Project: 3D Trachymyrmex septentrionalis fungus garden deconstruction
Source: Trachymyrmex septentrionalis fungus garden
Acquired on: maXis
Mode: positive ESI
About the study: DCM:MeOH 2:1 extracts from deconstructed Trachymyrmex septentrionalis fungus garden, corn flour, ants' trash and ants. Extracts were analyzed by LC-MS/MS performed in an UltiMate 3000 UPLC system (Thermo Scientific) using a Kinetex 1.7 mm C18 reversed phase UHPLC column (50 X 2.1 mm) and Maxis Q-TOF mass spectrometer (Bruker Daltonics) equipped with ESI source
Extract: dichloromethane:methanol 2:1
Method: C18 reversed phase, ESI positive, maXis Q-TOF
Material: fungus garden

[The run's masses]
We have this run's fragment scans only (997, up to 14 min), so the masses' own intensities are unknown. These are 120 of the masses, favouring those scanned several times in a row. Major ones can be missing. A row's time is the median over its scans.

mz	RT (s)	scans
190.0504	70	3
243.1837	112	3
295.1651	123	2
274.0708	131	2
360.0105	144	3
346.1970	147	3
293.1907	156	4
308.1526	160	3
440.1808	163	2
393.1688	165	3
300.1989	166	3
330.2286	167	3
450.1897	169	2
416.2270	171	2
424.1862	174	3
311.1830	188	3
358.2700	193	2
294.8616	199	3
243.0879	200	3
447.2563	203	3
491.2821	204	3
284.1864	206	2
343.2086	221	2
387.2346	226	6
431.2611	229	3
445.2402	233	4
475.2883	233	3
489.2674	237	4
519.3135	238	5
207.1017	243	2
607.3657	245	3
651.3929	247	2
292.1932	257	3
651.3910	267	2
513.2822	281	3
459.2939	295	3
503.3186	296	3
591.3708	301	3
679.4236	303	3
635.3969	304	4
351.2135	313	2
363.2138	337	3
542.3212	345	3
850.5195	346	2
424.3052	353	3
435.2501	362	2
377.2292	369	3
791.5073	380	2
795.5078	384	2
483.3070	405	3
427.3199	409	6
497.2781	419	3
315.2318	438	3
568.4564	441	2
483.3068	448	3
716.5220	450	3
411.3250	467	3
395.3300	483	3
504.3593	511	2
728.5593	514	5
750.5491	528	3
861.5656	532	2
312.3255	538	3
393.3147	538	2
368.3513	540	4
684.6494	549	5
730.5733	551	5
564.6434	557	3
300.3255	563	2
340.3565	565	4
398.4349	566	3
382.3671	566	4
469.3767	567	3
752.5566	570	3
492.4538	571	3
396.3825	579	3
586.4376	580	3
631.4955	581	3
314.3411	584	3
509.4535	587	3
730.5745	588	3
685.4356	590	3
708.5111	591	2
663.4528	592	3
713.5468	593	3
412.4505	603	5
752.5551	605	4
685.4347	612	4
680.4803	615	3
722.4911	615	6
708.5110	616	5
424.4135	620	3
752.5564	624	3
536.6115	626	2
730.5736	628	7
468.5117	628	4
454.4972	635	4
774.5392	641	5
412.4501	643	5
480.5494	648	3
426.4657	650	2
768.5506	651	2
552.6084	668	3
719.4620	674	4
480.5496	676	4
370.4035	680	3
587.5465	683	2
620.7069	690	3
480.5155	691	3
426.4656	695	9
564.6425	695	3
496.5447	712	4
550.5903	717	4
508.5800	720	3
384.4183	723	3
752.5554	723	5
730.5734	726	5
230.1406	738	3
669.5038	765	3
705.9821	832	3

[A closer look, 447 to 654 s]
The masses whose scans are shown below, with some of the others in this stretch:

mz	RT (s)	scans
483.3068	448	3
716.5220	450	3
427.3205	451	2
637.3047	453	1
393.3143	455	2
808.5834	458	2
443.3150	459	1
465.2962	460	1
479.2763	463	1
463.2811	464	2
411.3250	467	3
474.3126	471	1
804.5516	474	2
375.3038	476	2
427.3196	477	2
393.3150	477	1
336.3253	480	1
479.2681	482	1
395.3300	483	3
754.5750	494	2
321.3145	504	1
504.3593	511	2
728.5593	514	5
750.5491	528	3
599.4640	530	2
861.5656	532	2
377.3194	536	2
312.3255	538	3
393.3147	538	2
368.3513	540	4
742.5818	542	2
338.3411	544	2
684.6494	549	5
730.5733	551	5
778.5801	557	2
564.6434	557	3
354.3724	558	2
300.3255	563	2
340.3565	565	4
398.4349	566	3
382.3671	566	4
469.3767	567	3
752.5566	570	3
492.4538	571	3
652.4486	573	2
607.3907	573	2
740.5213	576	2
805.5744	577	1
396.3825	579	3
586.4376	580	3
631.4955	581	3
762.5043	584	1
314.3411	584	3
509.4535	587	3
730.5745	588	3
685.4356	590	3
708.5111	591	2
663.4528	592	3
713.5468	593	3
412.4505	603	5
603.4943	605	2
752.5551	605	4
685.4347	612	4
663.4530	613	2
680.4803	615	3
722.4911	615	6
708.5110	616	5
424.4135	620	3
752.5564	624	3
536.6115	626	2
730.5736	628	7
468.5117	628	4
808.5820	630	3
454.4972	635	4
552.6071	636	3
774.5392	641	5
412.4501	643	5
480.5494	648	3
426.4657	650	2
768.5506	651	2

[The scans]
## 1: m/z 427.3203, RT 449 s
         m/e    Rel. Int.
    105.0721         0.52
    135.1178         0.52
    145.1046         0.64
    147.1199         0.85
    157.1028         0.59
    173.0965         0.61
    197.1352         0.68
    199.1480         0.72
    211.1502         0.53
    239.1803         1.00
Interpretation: Composition C28H43O3+; not identified further.

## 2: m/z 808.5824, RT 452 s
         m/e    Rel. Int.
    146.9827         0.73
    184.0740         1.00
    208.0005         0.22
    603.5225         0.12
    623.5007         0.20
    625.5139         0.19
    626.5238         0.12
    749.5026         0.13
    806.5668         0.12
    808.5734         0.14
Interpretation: Tentatively the lipid PC 38:5 (C46H82NO8P, [M+H]+). Estimated probability 0.53.
Peak assignments: 184.0740 C5H15NO4P+ | 208.0005 C5H7NO6P+ | 623.5007 C34H72O7P+

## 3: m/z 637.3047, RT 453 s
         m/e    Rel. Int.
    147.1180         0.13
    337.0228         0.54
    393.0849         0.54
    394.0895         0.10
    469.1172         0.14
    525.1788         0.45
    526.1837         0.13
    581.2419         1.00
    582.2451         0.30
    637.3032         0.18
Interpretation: Tentative composition C33H51O8P2+. Estimated probability 0.58.
Peak assignments: 147.1180 C11H15+ | 469.1172 C21H27O8P2+ | 525.1788 C25H35O8P2+ | 581.2419 C29H43O8P2+ | 637.3032 C33H51O8P2+ precursor
Structure candidates for C33H50O8P2 [M+H]+, most likely first: CC(C)(C)c1ccc(OP2(=O)OCC3(CO2)COP(=O)(Oc2ccc(C(C)(C)C)cc2C(C)(C)C)OC3)c(C(C)(C)C)c1 (47%) | something else (53%)

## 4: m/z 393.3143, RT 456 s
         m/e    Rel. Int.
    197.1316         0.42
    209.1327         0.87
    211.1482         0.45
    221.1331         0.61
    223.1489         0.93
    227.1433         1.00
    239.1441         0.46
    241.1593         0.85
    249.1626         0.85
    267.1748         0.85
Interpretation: Tentative composition C28H41O+. Estimated probability 0.80.
Peak assignments: 209.1327 C16H17+ | 211.1482 C16H19+ | 221.1331 C17H17+ | 223.1489 C17H19+ | 227.1433 C16H19O+ | 239.1441 C17H19O+ | 241.1593 C17H21O+ | 267.1748 C19H23O+

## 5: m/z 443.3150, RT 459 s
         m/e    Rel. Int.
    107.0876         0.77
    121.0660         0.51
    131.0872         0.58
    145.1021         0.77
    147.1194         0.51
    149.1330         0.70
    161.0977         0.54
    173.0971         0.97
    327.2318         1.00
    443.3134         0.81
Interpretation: Fragments with one fitting formula: 149.1330 C11H17+, 145.1021 C11H13+, 121.0660 C8H9O+.

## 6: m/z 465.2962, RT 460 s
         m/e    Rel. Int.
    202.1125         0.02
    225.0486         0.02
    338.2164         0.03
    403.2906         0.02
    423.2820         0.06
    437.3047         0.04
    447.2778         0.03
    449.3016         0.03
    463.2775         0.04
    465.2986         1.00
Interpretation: Composition C28H42NaO4+; not identified further. This ion alone may not settle the call.

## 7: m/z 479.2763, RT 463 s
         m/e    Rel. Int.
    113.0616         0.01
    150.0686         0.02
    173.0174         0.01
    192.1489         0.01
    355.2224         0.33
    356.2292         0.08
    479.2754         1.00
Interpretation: Tentative composition C28H40NaO5+.

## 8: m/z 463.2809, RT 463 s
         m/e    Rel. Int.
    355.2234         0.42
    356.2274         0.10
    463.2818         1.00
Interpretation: Ion C28H40NaO4+, likely [M+Na]+ of C28H40O4; structure open. Estimated probability 0.76.
Peak assignments: 355.2234 C21H32NaO3+ | 463.2818 C28H40NaO4+ precursor
Structure candidates for C28H40O4 [M+Na]+, most likely first: Jiangxienone, CC(C)C(C)C=CC(C)C1CCC2C(=CC(=O)OC3(C)CCC=CC3=O)C(=O)CCC21C (48%) | something else (52%)

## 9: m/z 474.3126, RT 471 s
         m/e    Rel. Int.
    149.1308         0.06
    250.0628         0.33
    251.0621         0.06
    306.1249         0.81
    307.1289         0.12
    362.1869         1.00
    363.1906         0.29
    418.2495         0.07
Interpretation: Tentative composition C28H45NO3P+. Estimated probability 0.72.
Peak assignments: 250.0628 C12H13NO3P+ | 306.1249 C16H21NO3P+ | 362.1869 C20H29NO3P+ | 418.2495 C24H37NO3P+
Structure candidates for C28H44NO3P [M+H]+, most likely first: CC(C)(C)c1ccc(OP(N)(=O)Oc2ccc(C(C)(C)C)cc2C(C)(C)C)c(C(C)(C)C)c1 (in silico) (18%) | something else (82%)

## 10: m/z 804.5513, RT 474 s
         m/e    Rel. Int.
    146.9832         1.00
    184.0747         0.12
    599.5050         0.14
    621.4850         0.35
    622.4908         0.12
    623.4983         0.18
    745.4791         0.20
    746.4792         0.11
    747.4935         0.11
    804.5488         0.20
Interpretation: Tentative composition C44H80NNaO8P+. Estimated probability 0.77. Likely class: Glycerophospholipids.
Peak assignments: 146.9832 C2H5NaO4P+ | 745.4791 C41H71NaO8P+ | 746.4792 C40H70NNaO8P+ | 747.4935 C41H73NaO8P+ | 804.5488 C44H80NNaO8P+ precursor

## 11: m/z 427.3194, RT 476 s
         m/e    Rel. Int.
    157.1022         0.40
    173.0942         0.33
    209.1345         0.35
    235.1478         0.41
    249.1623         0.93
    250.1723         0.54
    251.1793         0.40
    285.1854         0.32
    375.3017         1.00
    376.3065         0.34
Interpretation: Composition C28H43O3+; not identified further. A better scan would help confirm this.

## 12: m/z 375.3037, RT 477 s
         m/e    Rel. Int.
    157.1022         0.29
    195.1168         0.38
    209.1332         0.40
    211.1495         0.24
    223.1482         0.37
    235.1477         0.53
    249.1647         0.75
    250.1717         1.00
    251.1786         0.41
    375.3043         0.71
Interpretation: Tentative composition C28H39+. Possibly formed in the source. Estimated probability 0.87.
Peak assignments: 157.1022 C12H13+ | 195.1168 C15H15+ | 209.1332 C16H17+ | 211.1495 C16H19+ | 223.1482 C17H19+ | 235.1477 C18H19+ | 249.1647 C19H21+ | 250.1717 C19H22+• | 251.1786 C19H23+ | 375.3043 C28H39+ precursor

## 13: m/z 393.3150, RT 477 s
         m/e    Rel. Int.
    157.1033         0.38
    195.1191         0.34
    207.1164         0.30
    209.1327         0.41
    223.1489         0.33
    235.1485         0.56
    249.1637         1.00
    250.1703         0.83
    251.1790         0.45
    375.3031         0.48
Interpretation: Tentative composition C28H41O+. Estimated probability 0.86.
Peak assignments: 207.1164 C16H15+ | 209.1327 C16H17+ | 223.1489 C17H19+ | 235.1485 C18H19+ | 249.1637 C19H21+ | 251.1790 C19H23+

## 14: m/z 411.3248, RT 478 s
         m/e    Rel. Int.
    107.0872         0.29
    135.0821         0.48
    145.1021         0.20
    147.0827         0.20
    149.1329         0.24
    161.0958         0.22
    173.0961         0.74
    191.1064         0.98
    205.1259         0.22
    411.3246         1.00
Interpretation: Composition C28H43O2+; not identified further. A better scan would help confirm this. Estimated probability 0.97.
Peak assignments: 145.1021 C11H13+ | 149.1329 C11H17+ | 161.0958 C11H13O+ | 173.0961 C12H13O+ | 191.1064 C12H15O2+ | 411.3246 C28H43O2+ precursor
Structure candidates, most likely first: Ergosterol peroxide, CC(C)C(C)C=CC(C)C1CCC2C1(C)CCC1C23C=CC2(CC(O)CCC12C)OO3 as [M+H-H2O]+ (11%) | C=C(CCC(C)C1CCC2C3=C(CCC21C)C1(C)CCC(O)CC1=CC3=O)C(C)C as [M+H]+ (in silico) (5%) | cyathisterone, CC(C)C(C)C=CC(C)C1CCC2C3=CC(=O)C4CC(=O)CCC4(C)C3CCC21C as [M+H]+ (3%) | something else (81%)

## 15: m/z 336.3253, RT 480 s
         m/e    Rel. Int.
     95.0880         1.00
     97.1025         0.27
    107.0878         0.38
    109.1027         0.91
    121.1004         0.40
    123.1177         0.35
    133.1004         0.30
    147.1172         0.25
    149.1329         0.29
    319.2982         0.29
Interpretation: Tentative composition C22H42NO+. A better scan would help confirm this.

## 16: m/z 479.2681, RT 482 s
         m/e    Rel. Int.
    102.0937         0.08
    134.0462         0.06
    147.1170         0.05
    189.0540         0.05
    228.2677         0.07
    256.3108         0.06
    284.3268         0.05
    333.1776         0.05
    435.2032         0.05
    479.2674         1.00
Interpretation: Tentative composition C28H41NaO3P+. This ion alone may not settle the call.

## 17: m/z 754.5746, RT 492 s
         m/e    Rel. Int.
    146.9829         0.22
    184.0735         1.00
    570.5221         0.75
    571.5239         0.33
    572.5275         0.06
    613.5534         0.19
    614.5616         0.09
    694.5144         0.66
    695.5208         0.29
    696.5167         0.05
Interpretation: Tentative composition C43H81NO7P+.

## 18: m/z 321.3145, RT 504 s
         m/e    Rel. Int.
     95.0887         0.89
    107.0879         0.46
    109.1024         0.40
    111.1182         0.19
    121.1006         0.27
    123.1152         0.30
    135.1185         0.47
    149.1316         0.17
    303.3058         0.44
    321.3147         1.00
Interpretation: Composition C22H41O+; not identified further. Some main peaks are unassigned, so the spectrum may be mixed.

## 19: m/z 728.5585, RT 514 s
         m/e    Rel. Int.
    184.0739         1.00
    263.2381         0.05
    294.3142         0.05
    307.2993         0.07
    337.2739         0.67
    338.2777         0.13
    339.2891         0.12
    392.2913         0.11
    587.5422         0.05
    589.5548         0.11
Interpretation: Composition C41H79NO7P+; not identified further. Estimated probability 1.00.
Peak assignments: 184.0739 C5H15NO4P+ | 263.2381 C18H31O+ | 307.2993 C21H39O+ | 337.2739 C21H37O3+ | 339.2891 C21H39O3+ | 392.2913 C20H43NO4P+ | 587.5422 C39H71O3+ | 589.5548 C39H73O3+

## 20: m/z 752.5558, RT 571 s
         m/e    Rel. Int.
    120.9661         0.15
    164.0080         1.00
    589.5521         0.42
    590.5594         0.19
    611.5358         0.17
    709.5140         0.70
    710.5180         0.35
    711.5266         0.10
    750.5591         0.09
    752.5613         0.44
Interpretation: Composition C41H80NNaO7P+; not identified further. Estimated probability 0.95.
Peak assignments: 164.0080 C2H8NNaO4P+ | 611.5358 C39H72NaO3+ | 709.5140 C39H75NaO7P+ | 752.5613 C41H80NNaO7P+ precursor

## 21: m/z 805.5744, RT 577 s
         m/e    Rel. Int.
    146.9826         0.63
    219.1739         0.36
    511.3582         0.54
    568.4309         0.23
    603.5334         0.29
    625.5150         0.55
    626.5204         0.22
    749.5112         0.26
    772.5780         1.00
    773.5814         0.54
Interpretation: Precursor loses C6H12O6 to 625.5150.

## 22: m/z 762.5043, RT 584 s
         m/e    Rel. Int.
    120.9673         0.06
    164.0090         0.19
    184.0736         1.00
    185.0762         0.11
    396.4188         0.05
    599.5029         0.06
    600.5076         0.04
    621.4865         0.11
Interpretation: Tentative composition C41H74NNaO8P+. Estimated probability 0.74. Likely class: Glycerophospholipids.
Peak assignments: 164.0090 C2H8NNaO4P+ | 396.4188 C26H54NO+ | 621.4865 C39H66NaO4+

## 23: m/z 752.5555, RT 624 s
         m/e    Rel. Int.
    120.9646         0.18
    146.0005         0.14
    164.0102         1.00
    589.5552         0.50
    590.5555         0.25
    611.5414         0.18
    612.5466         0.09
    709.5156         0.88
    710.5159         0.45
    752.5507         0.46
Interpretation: Tentatively the lipid PE O-36:2 (C41H80NO7P, [M+Na]+). Estimated probability 0.60.
Peak assignments: 146.0005 C4H5NO3P+ | 590.5555 C38H72NO3+ | 611.5414 C39H72NaO3+ | 709.5156 C39H75NaO7P+ | 710.5159 C38H74NNaO7P+ | 752.5507 C41H80NNaO7P+ precursor

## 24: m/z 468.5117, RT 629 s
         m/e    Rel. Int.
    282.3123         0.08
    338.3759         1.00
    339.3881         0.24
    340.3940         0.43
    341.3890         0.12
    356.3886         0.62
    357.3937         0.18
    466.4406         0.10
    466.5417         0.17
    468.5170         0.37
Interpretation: Tentative composition C31H66NO+.

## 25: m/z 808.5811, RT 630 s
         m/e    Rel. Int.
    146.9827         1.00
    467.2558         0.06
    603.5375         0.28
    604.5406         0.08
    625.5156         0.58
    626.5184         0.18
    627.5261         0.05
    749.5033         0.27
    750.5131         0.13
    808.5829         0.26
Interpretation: Composition C44H84NNaO8P+; not identified further. Estimated probability 0.95.
Peak assignments: 146.9827 C2H5NaO4P+ | 467.2558 C23H41NaO6P+ | 808.5829 C44H84NNaO8P+ precursor

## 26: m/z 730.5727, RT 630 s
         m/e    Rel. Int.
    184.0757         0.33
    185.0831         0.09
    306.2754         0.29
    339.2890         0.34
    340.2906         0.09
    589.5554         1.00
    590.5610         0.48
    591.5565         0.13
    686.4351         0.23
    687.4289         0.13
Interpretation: Elutes with scan 23, and together they fit one molecule, C41H80NO7P, as [M+Na]+ there and [M+H]+ here. That would make the ion C41H81NO7P+.
Peak assignments: 184.0757 C12H10NO+ | 339.2890 C21H39O3+ | 589.5554 C39H73O3+

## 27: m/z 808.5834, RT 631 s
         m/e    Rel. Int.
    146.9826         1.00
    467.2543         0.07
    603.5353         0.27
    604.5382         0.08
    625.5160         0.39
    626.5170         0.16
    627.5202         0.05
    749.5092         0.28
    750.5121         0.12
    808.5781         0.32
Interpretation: Composition C44H84NNaO8P+; not identified further. Estimated probability 0.95.
Peak assignments: 146.9826 C2H5NaO4P+ | 467.2543 C23H41NaO6P+ | 749.5092 C41H75NaO8P+

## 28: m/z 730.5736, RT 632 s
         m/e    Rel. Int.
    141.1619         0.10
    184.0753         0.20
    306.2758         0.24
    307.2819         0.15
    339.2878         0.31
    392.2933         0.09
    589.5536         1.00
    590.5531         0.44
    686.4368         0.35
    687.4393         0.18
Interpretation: Appears at about the same time as scan 23, and the two masses fit one molecule, C41H80NO7P, as [M+Na]+ there and [M+H]+ here. So this ion is probably C41H81NO7P+.
Peak assignments: 184.0753 C12H10NO+ | 392.2933 C20H43NO4P+ | 589.5536 C39H73O3+ | 590.5531 C38H72NO3+

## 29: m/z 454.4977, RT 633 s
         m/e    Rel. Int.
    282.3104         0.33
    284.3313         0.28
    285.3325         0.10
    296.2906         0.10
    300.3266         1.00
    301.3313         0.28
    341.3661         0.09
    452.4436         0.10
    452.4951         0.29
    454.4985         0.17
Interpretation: Tentative composition C30H64NO+. Estimated probability 0.84.
Peak assignments: 284.3313 C19H42N+ | 300.3266 C19H42NO+ | 454.4985 C30H64NO+ precursor

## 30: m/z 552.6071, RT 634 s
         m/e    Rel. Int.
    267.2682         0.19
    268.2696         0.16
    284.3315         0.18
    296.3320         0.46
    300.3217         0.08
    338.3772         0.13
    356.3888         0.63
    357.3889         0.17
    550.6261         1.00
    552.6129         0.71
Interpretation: Tentative composition C37H78NO+. Estimated probability 0.72.
Peak assignments: 267.2682 C18H35O+ | 284.3315 C19H42N+ | 296.3320 C20H42N+ | 338.3772 C23H48N+ | 356.3888 C23H50NO+ | 552.6129 C37H78NO+ precursor

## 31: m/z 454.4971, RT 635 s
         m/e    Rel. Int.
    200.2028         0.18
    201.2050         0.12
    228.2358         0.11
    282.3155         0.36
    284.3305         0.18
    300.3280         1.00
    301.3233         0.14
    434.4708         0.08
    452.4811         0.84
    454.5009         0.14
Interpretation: Tentative composition C30H64NO+. Estimated probability 0.77.
Peak assignments: 200.2028 C12H26NO+ | 282.3155 C19H40N+ | 284.3305 C19H42N+ | 300.3280 C19H42NO+ | 454.5009 C30H64NO+ precursor

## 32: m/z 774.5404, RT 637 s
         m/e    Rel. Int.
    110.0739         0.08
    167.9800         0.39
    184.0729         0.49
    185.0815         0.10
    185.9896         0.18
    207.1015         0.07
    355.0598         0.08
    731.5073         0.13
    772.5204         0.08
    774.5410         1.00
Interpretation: Tentative composition C45H77NO7P+. Estimated probability 0.58.
Peak assignments: 184.0729 C5H15NO4P+ | 185.0815 C9H13O4+ | 207.1015 C12H15O3+ | 731.5073 C43H72O7P+ | 774.5410 C45H77NO7P+ precursor

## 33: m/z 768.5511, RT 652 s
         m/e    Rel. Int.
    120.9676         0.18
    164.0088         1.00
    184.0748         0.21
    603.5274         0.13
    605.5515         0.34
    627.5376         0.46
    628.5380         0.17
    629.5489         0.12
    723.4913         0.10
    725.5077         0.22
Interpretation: Tentative composition C43H79NO8P+.

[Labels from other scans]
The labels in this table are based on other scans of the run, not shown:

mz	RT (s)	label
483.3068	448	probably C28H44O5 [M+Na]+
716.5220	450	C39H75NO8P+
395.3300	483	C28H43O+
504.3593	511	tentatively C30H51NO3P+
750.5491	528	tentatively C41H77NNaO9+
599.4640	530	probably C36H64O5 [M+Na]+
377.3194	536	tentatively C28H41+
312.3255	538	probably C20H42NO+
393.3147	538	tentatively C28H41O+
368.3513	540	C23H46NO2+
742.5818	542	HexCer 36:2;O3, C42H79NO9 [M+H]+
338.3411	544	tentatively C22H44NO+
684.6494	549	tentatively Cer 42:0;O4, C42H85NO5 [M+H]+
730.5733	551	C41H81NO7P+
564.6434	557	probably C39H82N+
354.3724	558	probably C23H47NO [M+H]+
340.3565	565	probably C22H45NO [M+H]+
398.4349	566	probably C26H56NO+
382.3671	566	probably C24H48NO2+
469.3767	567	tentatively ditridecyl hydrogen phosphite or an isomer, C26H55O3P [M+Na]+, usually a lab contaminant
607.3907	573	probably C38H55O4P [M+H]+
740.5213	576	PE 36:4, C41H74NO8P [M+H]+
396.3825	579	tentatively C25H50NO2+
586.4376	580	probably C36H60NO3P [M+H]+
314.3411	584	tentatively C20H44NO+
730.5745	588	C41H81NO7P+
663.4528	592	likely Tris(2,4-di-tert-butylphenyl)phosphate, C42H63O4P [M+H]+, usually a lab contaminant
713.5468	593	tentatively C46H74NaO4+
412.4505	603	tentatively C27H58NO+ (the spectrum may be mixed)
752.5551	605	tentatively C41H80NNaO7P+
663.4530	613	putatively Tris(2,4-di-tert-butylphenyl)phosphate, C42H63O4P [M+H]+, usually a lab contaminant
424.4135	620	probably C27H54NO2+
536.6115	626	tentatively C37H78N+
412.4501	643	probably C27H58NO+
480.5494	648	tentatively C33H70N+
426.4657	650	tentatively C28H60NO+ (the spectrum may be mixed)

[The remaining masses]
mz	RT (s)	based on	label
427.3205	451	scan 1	probably C28H43O3+
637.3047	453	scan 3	tentatively C33H51O8P2+
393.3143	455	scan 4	tentatively C28H41O+
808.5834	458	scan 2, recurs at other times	tentatively PC 38:5, C46H82NO8P [M+H]+ (perhaps background, or a peak's tail)
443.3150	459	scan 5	unlabelled
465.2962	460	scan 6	probably C28H42NaO4+
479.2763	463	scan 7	tentatively C28H40NaO5+
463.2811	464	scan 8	probably C28H40O4 [M+Na]+
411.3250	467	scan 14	probably C28H43O2+
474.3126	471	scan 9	tentatively C28H45NO3P+
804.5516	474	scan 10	tentatively C44H80NNaO8P+
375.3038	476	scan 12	tentatively C28H39+
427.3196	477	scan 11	probably C28H43O3+
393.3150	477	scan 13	tentatively C28H41O+
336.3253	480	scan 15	tentatively C22H42NO+
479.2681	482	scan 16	tentatively C28H41NaO3P+
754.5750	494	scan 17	tentatively C43H81NO7P+
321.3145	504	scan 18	probably C22H41O+ (the spectrum may be mixed)
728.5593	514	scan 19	C41H79NO7P+
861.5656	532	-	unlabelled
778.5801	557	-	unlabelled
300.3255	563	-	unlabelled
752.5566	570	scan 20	C41H80NNaO7P+
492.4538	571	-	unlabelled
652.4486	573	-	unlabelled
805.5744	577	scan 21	unlabelled
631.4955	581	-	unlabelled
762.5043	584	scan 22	tentatively C41H74NNaO8P+
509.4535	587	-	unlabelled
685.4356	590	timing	probably [M+Na]+ of the molecule that gives 663.4528 (likely Tris(2,4-di-tert-butylphenyl)phosphate), usually a lab contaminant
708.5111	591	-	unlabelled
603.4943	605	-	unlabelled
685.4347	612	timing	probably [M+Na]+ of the molecule that gives 663.4530 (putatively Tris(2,4-di-tert-butylphenyl)phosphate), usually a lab contaminant
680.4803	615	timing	probably [M+NH4]+ of the molecule that gives 663.4530 (putatively Tris(2,4-di-tert-butylphenyl)phosphate), usually a lab contaminant
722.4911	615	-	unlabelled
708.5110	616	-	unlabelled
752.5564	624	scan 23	tentatively PE O-36:2, C41H80NO7P [M+Na]+
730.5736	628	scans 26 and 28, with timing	probably [M+H]+ of the molecule that gives 752.5564 (tentatively PE O-36:2)
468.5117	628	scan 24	tentatively C31H66NO+
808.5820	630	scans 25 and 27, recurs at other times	C44H84NNaO8P+ (perhaps background, or a peak's tail)
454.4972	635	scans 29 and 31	tentatively C30H64NO+
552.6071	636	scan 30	tentatively C37H78NO+
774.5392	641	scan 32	tentatively C45H77NO7P+
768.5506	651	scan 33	tentatively C43H79NO8P+

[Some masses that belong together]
- At 592 s, 2 masses probably come from one molecule, likely Tris(2,4-di-tert-butylphenyl)phosphate (C42H63O4P), usually a lab contaminant: 663.4528 [M+H]+ and 685.4356 [M+Na]+.
- At 613 s, 3 masses probably come from one molecule, putatively Tris(2,4-di-tert-butylphenyl)phosphate (C42H63O4P), usually a lab contaminant: 663.4530 [M+H]+, 685.4347 [M+Na]+ and 680.4803 [M+NH4]+.
- At 624 s, 2 masses probably come from one molecule, tentatively PE O-36:2 (C41H80NO7P): 752.5564 [M+Na]+ and 730.5736 [M+H]+.